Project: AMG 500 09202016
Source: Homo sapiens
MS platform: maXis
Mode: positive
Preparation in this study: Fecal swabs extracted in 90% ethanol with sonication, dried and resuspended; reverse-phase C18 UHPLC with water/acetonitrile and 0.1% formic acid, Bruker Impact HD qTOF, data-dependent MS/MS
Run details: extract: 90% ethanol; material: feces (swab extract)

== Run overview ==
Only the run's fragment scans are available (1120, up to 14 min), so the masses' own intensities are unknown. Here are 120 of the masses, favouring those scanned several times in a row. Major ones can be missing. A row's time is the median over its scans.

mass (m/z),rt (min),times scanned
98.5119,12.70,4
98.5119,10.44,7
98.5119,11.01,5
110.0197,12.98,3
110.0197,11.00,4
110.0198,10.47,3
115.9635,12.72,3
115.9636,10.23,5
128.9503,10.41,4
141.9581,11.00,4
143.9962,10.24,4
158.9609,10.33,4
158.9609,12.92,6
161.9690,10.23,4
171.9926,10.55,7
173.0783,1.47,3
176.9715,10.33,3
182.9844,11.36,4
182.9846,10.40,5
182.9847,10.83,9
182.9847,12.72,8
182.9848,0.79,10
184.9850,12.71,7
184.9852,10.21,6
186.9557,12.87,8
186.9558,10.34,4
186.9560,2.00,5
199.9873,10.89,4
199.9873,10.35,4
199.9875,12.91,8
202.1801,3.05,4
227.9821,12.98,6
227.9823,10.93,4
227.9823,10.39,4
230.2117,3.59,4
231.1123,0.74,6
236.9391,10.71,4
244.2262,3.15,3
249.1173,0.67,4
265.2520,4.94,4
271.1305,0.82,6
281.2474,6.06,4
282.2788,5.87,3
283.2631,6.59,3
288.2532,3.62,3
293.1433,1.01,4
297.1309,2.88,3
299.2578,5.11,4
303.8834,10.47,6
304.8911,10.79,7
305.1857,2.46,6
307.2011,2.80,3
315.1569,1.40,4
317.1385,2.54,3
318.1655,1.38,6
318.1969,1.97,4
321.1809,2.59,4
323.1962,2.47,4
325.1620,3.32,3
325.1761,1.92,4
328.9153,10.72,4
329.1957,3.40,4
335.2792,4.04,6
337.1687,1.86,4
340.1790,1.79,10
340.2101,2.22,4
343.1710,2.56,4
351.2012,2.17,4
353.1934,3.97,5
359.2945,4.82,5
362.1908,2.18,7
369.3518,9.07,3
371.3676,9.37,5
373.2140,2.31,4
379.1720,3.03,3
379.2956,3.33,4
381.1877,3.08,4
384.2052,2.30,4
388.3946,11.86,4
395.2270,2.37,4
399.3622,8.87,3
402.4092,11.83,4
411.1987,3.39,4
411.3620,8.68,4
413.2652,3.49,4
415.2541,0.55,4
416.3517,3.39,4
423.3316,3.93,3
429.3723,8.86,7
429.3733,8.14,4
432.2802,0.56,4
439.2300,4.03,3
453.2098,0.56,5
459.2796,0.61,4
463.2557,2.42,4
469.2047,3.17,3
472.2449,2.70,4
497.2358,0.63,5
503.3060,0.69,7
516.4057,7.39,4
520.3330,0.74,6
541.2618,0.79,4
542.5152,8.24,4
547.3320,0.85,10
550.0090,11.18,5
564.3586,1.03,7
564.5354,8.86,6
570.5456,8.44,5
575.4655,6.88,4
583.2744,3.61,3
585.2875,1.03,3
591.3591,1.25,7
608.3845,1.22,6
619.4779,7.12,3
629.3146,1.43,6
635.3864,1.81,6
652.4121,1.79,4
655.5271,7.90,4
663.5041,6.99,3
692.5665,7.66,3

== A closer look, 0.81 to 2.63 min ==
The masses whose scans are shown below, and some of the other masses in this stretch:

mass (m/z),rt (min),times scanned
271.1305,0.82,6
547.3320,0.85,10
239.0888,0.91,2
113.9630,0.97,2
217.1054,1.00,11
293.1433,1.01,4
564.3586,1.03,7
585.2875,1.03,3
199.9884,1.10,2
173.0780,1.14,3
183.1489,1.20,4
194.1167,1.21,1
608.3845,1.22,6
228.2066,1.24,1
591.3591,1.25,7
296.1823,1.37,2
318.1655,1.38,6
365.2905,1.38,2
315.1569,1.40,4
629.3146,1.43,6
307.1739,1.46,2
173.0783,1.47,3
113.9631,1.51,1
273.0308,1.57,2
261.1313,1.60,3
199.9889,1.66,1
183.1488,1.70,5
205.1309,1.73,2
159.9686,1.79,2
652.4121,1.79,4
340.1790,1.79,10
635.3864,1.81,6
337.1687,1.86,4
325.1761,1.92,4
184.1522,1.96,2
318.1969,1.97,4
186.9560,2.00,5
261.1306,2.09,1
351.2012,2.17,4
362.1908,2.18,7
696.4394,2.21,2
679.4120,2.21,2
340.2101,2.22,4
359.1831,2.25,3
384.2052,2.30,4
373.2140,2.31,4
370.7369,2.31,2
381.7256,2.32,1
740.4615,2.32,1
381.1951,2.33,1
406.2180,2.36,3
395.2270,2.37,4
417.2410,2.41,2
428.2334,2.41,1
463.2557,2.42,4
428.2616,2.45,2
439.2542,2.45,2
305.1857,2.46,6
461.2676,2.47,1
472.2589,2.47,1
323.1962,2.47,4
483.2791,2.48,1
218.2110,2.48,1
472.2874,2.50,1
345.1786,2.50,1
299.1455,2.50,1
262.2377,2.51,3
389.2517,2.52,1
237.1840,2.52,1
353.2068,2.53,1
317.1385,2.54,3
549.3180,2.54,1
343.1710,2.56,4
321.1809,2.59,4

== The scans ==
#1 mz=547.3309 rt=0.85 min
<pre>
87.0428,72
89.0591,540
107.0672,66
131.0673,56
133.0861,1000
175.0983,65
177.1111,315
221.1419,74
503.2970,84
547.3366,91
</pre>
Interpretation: Likely dodecaethylene glycol, OCCOCCOCCOCCOCCOCCOCCOCCOCCOCCOCCOCCO (C24H50O13, [M+H]+). This scan alone may not settle the call.
Annotated peaks:
- 547.3366 = C24H51O13+ (precursor)
- 177.1111 = C8H17O4+ (*CCOCCOCCOCCO)
- 133.0861 = C6H13O3+ (*CCOCCOCCO)
- 89.0591 = C4H9O2+ (*CCOCCO)
Candidates for C24H50O13 [M+H]+, with the chance of each:
- 77% dodecaethylene glycol, OCCOCCOCCOCCOCCOCCOCCOCCOCCOCCOCCOCCO
- 5% OCCOCCOCCOCCOCCOCCCCOCCOCCOCCOCCOCCOO
- 18% other

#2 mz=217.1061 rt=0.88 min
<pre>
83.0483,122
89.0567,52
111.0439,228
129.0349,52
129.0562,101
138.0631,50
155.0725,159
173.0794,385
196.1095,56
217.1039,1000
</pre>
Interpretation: Best ion formula, uncertain: C9H14N4NaO+. This scan alone may not settle the call.

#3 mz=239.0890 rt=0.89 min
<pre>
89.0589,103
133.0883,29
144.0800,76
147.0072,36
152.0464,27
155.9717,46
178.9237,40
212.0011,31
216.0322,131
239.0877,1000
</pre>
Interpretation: Low-mass fragments fit 144.0800 C10H10N+, 89.0589 C4H9O2+. Commonly read as 89.0589 (polyethylene glycol unit), though other structures fit.

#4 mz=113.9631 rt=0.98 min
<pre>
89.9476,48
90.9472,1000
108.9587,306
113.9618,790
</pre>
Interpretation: Reads as iron adduct ion (FeC2H4NO+). This scan alone may not settle the call.

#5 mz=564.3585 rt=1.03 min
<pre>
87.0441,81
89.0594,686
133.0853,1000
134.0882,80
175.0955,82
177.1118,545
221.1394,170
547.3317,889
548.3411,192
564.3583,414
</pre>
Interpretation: Formula C24H50O13, ion [M+NH4]+. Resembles dodecaethylene glycol (OCCOCCOCCOCCOCCOCCOCCOCCOCCOCCOCCOCCO) but not peak for peak; possibly an isomer.
Annotated peaks:
- 564.3583 = C24H54NO13+ (precursor)
- 547.3317 = C24H51O13+ loss of NH3
- 221.1394 = C13H19NO2+•
- 177.1118 = C8H17O4+
- 175.0955 = C8H15O4+
- 133.0853 = C6H13O3+
- 89.0594 = C4H9O2+
- 87.0441 = C4H7O2+

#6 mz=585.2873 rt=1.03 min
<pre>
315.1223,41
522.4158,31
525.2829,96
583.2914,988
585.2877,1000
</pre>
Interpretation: Comes out with scan 5, and together they fit one molecule, C24H50O13, as [M+NH4]+ there and [M+K]+ here. That would make the ion C24H50KO13+.

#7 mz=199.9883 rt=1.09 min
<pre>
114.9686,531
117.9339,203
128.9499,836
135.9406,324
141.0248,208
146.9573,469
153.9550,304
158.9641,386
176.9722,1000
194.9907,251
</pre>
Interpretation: Reads as inorganic or metal-containing ion.

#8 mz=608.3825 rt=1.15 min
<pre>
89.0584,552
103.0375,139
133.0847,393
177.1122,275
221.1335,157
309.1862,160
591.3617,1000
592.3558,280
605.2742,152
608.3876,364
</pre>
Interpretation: Best ion formula, uncertain: C26H58NO14+.

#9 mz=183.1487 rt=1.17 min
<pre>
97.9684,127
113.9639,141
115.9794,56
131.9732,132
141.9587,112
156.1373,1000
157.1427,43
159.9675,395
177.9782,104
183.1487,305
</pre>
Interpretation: Ion C10H19N2O+, likely [M+H]+ of C10H18N2O; structure open.

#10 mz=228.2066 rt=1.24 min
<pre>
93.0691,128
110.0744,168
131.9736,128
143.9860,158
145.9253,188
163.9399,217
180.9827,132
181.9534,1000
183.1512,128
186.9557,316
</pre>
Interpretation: Best ion formula, uncertain: C12H26N3O+. This ion alone may not settle the call. Some main peaks are unassigned, so the spectrum may be mixed.

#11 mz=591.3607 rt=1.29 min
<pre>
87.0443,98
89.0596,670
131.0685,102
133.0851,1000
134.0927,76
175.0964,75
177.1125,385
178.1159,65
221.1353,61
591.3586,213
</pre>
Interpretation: [M+H]+ of C26H54O14. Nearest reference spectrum HO-PEG13-OH, OCCOCCOCCOCCOCCOCCOCCOCCOCCOCCOCCOCCOCCO; the fit is partial, so an isomer is as likely.
Annotated peaks:
- 591.3586 = C26H55O14+ (precursor)
- 177.1125 = C8H17O4+
- 175.0964 = C8H15O4+
- 133.0851 = C6H13O3+
- 89.0596 = C4H9O2+
- 87.0443 = C4H7O2+

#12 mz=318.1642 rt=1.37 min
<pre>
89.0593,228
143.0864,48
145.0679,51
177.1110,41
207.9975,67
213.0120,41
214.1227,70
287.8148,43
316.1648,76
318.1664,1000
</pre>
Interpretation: Low-mass fragments fit 89.0593 C4H9O2+. Commonly read as 89.0593 (polyethylene glycol unit), though other structures fit.

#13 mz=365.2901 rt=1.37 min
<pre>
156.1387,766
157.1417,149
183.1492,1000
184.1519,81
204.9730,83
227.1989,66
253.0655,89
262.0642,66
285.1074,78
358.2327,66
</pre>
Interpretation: The ion is C20H37N4O2+. This scan alone may not settle the call.
Annotated peaks:
- 183.1492 = C10H19N2O+ loss of C10H18N2O
- 156.1387 = C9H18NO+

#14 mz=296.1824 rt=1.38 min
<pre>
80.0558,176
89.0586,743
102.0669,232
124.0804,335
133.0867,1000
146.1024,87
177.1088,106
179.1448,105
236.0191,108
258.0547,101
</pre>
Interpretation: Low-mass fragments fit 89.0586 C4H9O2+. Commonly read as 89.0586 (polyethylene glycol unit), though other structures fit.

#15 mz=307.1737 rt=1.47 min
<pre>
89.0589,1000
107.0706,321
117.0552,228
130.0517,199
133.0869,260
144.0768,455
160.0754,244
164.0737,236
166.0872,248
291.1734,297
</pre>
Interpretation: Low-mass fragments fit 117.0552 C5H9O3+, 107.0706 C4H11O3+, 89.0589 C4H9O2+. Commonly read as 89.0589 (polyethylene glycol unit), though other structures fit. Candidate ion formulas, none certain: C14H27O7+, score 0.14.

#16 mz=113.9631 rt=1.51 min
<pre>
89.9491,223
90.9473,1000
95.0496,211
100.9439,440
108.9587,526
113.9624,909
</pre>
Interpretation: Reads as iron adduct ion (FeC2H4NO+). This scan alone may not settle the call.

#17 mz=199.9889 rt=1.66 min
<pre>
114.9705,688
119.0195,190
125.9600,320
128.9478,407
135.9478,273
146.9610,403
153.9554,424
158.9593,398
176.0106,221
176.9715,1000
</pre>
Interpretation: Reads as inorganic or metal-containing ion.

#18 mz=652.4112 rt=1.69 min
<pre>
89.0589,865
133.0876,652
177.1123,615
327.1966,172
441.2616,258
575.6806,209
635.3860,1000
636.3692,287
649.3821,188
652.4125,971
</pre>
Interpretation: Best ion formula, uncertain: C28H62NO15+.
Annotated peaks:
- 652.4125 = C28H62NO15+ (precursor)
- 635.3860 = C28H59O15+ loss of NH3
- 327.1966 = C24H25N+•
- 177.1123 = C8H17O4+
- 89.0589 = C4H9O2+

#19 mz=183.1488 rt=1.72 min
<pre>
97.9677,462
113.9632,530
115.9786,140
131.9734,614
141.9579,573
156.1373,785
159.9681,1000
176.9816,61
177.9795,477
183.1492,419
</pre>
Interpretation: Ion C10H19N2O+, likely [M+H]+ of C10H18N2O; structure open. Some main peaks are unassigned, so the spectrum may be mixed.

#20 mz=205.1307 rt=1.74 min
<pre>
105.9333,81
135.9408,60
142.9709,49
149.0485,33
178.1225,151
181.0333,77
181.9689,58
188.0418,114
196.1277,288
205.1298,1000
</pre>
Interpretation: Best ion formula, uncertain: C10H18N2NaO+. This scan alone may not settle the call.

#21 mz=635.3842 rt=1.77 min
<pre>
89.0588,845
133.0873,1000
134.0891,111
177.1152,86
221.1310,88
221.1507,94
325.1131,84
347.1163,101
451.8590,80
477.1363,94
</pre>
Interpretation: Best ion formula, uncertain: C28H59O15+.

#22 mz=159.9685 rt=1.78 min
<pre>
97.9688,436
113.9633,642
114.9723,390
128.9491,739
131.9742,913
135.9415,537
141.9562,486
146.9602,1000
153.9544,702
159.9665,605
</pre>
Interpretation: Reads as inorganic or metal-containing ion.

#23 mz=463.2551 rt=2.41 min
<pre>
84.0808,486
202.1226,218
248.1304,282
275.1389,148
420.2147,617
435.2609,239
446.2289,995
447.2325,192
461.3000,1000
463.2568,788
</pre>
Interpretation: Losses from the precursor: NH3 to 446.2289, CO to 435.2609. Low-mass fragments fit 84.0808 C5H10N+. Commonly read as 84.0808 (lysine or pipecolate immonium), though other structures fit.

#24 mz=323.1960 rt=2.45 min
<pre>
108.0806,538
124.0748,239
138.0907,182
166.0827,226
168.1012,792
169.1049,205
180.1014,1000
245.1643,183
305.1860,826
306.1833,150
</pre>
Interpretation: Best ion formula, uncertain: C17H27N2O4+.
Annotated peaks:
- 305.1860 = C17H25N2O3+ loss of H2O
- 245.1643 = C15H21N2O+ loss of C2H6O3
- 180.1014 = C10H14NO2+ loss of C7H13NO2
- 168.1012 = C9H14NO2+ loss of C8H13NO2
- 138.0907 = C8H12NO+ loss of C9H15NO3
- 124.0748 = C7H10NO+ loss of C10H17NO3
- 108.0806 = C7H10N+

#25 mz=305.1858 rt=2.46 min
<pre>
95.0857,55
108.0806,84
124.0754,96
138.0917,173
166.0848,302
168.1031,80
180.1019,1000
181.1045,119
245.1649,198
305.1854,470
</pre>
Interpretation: The ion is C17H25N2O3+.
Annotated peaks:
- 305.1854 = C17H25N2O3+ (precursor)
- 245.1649 = C15H21N2O+ loss of C2H4O2
- 180.1019 = C10H14NO2+ loss of C7H11NO
- 166.0848 = C9H12NO2+ loss of C8H13NO
- 138.0917 = C8H12NO+ loss of C9H13NO2
- 124.0754 = C7H10NO+ loss of C10H15NO2
- 108.0806 = C7H10N+ loss of C10H15NO3
- 95.0857 = C7H11+

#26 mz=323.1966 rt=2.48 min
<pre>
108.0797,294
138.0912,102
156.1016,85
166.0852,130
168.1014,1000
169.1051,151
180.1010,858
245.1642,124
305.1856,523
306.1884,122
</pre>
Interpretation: Best ion formula, uncertain: C17H27N2O4+.
Annotated peaks:
- 305.1856 = C17H25N2O3+ loss of H2O
- 245.1642 = C15H21N2O+ loss of C2H6O3
- 180.1010 = C10H14NO2+ loss of C7H13NO2
- 168.1014 = C9H14NO2+ loss of C8H13NO2
- 166.0852 = C9H12NO2+ loss of C8H15NO2
- 156.1016 = C8H14NO2+ loss of C9H13NO2
- 138.0912 = C8H12NO+ loss of C9H15NO3
- 108.0797 = C7H10N+

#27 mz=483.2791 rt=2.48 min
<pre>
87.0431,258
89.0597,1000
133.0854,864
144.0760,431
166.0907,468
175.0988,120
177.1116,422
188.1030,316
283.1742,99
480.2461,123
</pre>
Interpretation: Low-mass fragments fit 144.0760 C5H10N3O2+, 89.0597 C4H9O2+, 87.0431 C4H7O2+. Commonly read as 89.0597 (polyethylene glycol unit), though other structures fit.

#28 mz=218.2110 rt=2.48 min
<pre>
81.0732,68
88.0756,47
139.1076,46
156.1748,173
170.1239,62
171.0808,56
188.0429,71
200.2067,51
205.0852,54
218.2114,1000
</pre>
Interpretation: Ion C12H28NO2+, likely [M+H]+ of C12H27NO2; structure open.

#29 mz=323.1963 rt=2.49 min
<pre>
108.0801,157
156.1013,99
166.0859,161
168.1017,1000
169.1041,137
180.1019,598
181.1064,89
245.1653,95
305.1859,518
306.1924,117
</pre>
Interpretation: Best ion formula, uncertain: C17H27N2O4+.
Annotated peaks:
- 306.1924 = C17H26N2O3+•
- 305.1859 = C17H25N2O3+ loss of H2O
- 245.1653 = C15H21N2O+ loss of C2H6O3
- 180.1019 = C10H14NO2+ loss of C7H13NO2
- 168.1017 = C9H14NO2+ loss of C8H13NO2
- 166.0859 = C9H12NO2+ loss of C8H15NO2
- 156.1013 = C8H14NO2+ loss of C9H13NO2
- 108.0801 = C7H10N+

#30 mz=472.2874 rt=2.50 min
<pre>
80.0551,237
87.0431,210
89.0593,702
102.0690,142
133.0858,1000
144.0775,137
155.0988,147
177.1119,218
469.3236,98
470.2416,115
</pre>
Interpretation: Low-mass fragments fit 133.0858 C6H13O3+, 89.0593 C4H9O2+, 87.0431 C4H7O2+. Commonly read as 133.0858 (polyethylene glycol unit), 89.0593 (polyethylene glycol unit), though other structures fit.

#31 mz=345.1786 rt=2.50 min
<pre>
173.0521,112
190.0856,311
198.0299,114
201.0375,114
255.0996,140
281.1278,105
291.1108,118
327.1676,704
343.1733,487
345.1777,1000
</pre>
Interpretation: Losses from the precursor: H2O to 327.1676.

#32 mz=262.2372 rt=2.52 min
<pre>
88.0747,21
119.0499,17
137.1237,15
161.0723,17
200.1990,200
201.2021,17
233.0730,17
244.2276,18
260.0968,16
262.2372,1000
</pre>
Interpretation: Best ion formula, uncertain: C14H32NO3+. This scan alone may not settle the call.

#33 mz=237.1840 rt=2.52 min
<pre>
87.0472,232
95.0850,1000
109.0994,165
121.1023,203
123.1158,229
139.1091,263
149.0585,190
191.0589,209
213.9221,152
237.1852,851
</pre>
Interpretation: The ion is C15H25O2+.

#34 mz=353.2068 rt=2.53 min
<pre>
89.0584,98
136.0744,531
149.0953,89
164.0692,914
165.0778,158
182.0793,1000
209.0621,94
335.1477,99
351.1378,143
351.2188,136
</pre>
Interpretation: Best ion formula, uncertain: C18H29N2O5+.
Annotated peaks:
- 165.0778 = C9H11NO2+•
- 164.0692 = C9H10NO2+ loss of C9H19NO3
- 149.0953 = C10H13O+
- 136.0744 = C8H10NO+
Candidates for C18H28N2O5 [M+H]+, with the chance of each:
- 21% CC(C)(C)OC(=O)NC(C=CC(=O)OC1CCC1)CC1CCNC1=O
- 79% other

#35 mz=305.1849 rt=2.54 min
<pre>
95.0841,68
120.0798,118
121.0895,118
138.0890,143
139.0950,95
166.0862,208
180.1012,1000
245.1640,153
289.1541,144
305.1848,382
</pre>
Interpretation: Ion C17H25N2O3+, likely [M+H]+ of C17H24N2O3; structure open. This scan alone may not settle the call.
Annotated peaks:
- 305.1848 = C17H25N2O3+ (precursor)
- 289.1541 = C16H21N2O3+ loss of CH4
- 245.1640 = C15H21N2O+ loss of C2H4O2
- 180.1012 = C10H14NO2+ loss of C7H11NO
- 166.0862 = C9H12NO2+ loss of C8H13NO
- 120.0798 = C8H10N+ loss of C9H15NO3

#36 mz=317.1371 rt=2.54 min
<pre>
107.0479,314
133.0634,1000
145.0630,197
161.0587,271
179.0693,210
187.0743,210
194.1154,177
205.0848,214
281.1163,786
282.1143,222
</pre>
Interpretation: Ion C18H21O5+, likely [M+H]+ of C18H20O5; structure open.
Annotated peaks:
- 281.1163 = C18H17O3+ loss of 2 H2O
- 205.0848 = C12H13O3+ loss of C6H8O2
- 187.0743 = C12H11O2+ loss of C6H10O3
- 179.0693 = C10H11O3+ loss of C8H10O2
- 161.0587 = C10H9O2+ loss of C8H12O3
- 133.0634 = C9H9O+ loss of C9H12O4
- 107.0479 = C7H7O+
Candidates for C18H20O5 [M+H]+, with the chance of each:
- 6% O=C(O)CCc1cc(O)cc(C(CO)Cc2cccc(O)c2)c1
- 4% Sequosempervirin B, COc1cc(C(C=Cc2ccc(O)cc2)C(O)CO)ccc1O
- 90% other

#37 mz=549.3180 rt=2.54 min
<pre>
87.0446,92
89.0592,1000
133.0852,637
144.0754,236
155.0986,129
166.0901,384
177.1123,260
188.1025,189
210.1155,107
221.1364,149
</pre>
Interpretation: Low-mass fragments fit 89.0592 C4H9O2+, 87.0446 C4H7O2+. Commonly read as 89.0592 (polyethylene glycol unit), though other structures fit.

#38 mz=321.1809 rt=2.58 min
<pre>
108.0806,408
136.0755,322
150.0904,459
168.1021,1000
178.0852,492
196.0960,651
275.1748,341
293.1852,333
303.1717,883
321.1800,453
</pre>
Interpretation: Ion C17H25N2O4+, likely [M+H]+ of C17H24N2O4; structure open.
Annotated peaks:
- 321.1800 = C17H25N2O4+ (precursor)
- 293.1852 = C16H25N2O3+ loss of CO
- 275.1748 = C16H23N2O2+ loss of CH2O2
- 196.0960 = C10H14NO3+ loss of C7H11NO
- 178.0852 = C10H12NO2+ loss of C7H13NO2
- 168.1021 = C9H14NO2+ loss of C8H11NO2
- 150.0904 = C9H12NO+ loss of C8H13NO3
- 136.0755 = C8H10NO+ loss of C9H15NO3
- 108.0806 = C7H10N+

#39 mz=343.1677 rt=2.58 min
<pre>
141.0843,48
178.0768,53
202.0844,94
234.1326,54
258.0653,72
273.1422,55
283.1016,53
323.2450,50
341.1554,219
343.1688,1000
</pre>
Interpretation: Not annotated.

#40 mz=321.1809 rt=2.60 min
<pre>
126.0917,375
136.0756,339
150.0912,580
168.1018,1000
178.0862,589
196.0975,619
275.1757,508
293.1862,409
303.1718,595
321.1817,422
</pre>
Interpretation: Ion C17H25N2O4+, likely [M+H]+ of C17H24N2O4; structure open.
Annotated peaks:
- 321.1817 = C17H25N2O4+ (precursor)
- 293.1862 = C16H25N2O3+ loss of CO
- 275.1757 = C16H23N2O2+ loss of CH2O2
- 178.0862 = C10H12NO2+ loss of C7H13NO2
- 168.1018 = C9H14NO2+ loss of C8H11NO2
- 150.0912 = C9H12NO+ loss of C8H13NO3
- 136.0756 = C8H10NO+ loss of C9H15NO3
- 126.0917 = C7H12NO+ loss of C10H13NO3

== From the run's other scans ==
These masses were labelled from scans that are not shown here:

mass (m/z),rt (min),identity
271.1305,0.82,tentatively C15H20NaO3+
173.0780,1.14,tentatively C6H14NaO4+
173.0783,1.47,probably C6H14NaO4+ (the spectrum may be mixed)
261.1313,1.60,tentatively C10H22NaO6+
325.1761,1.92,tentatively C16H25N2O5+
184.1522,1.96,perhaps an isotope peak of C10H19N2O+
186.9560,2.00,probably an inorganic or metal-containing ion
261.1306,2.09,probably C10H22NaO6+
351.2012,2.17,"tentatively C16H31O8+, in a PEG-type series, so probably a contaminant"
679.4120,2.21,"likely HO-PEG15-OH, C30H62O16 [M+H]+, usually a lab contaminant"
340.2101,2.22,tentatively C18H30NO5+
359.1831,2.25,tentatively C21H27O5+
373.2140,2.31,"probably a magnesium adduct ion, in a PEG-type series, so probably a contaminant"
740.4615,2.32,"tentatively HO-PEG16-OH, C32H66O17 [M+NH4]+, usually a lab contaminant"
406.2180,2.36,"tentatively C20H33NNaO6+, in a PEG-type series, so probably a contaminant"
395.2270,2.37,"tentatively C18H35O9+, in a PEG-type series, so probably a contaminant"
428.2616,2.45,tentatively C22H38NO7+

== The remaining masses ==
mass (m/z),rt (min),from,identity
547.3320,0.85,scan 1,"likely dodecaethylene glycol, C24H50O13 [M+H]+, usually a lab contaminant"
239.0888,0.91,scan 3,no label
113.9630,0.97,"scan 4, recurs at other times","probably an iron adduct ion (perhaps background, or a peak's tail)"
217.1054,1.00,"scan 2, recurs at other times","tentatively C9H14N4NaO+ (perhaps background, or a peak's tail)"
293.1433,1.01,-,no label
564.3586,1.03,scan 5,"tentatively dodecaethylene glycol or an isomer, C24H50O13 [M+NH4]+, usually a lab contaminant"
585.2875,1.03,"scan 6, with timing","probably [M+K]+ of the molecule that gives 564.3586 (tentatively dodecaethylene glycol or an isomer), usually a lab contaminant"
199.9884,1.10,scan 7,probably an inorganic or metal-containing ion
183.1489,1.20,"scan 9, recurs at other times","probably C10H18N2O [M+H]+ (perhaps background, or a peak's tail)"
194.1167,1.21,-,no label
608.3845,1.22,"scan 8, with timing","probably [M+NH4]+ of the molecule that gives 591.3591 (tentatively HO-PEG13-OH or an isomer), usually a lab contaminant"
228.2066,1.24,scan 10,tentatively C12H26N3O+ (the spectrum may be mixed)
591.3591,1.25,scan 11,"tentatively HO-PEG13-OH or an isomer, C26H54O14 [M+H]+, usually a lab contaminant"
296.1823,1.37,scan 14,no label
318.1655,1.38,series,"likely an ethoxylated polymer, in a series 44.026 Da apart in neutral mass"
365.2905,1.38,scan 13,probably C20H37N4O2+
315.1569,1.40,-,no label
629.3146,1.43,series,"likely an ethoxylated polymer, in a series 44.026 Da apart in neutral mass"
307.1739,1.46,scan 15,no label
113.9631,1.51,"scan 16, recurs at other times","probably an iron adduct ion (perhaps background, or a peak's tail)"
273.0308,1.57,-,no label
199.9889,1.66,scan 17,probably an inorganic or metal-containing ion
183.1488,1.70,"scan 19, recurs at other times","probably C10H18N2O [M+H]+ (the spectrum may be mixed) (perhaps background, or a peak's tail)"
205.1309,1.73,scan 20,tentatively C10H18N2NaO+
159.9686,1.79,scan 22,probably an inorganic or metal-containing ion
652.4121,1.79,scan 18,tentatively C28H62NO15+
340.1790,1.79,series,"likely an ethoxylated polymer, in a series 44.026 Da apart in neutral mass"
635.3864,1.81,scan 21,tentatively C28H59O15+
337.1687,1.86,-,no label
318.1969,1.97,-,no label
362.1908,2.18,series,"likely an ethoxylated polymer, in a series 44.026 Da apart in neutral mass"
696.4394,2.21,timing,"probably [M+NH4]+ of the molecule that gives 679.4120 (likely HO-PEG15-OH), usually a lab contaminant"
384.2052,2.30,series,"likely an ethoxylated polymer, in a series 44.026 Da apart in neutral mass"
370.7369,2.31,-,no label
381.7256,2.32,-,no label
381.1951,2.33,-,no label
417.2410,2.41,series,"likely an ethoxylated polymer, in a series 44.026 Da apart in neutral mass"
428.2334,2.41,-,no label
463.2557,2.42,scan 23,no label
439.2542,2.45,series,"likely an ethoxylated polymer, in a series 44.026 Da apart in neutral mass"
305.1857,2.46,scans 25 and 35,probably C17H24N2O3 [M+H]+
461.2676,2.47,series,"likely an ethoxylated polymer, in a series 44.026 Da apart in neutral mass"
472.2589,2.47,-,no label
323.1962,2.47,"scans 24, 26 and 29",tentatively C17H27N2O4+
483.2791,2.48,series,"likely an ethoxylated polymer, in a series 44.026 Da apart in neutral mass"
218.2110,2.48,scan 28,probably C12H27NO2 [M+H]+
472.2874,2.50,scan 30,no label
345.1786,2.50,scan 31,no label
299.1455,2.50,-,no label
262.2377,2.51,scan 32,tentatively C14H32NO3+
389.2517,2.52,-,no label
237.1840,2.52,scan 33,probably C15H25O2+
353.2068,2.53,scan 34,tentatively C18H29N2O5+
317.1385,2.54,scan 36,probably C18H20O5 [M+H]+
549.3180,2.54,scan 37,no label
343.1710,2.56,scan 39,no label
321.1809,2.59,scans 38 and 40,probably C17H24N2O4 [M+H]+

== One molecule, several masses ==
- At 1.03 min, 2 masses probably come from one molecule, tentatively dodecaethylene glycol or an isomer (C24H50O13), usually a lab contaminant: 564.3586 [M+NH4]+ and 585.2875 [M+K]+.
- At 1.25 min, 2 masses probably come from one molecule, tentatively HO-PEG13-OH or an isomer (C26H54O14), usually a lab contaminant: 591.3591 [M+H]+ and 608.3845 [M+NH4]+.
- At 2.21 min, 2 masses probably come from one molecule, likely HO-PEG15-OH (C30H62O16), usually a lab contaminant: 679.4120 [M+H]+ and 696.4394 [M+NH4]+.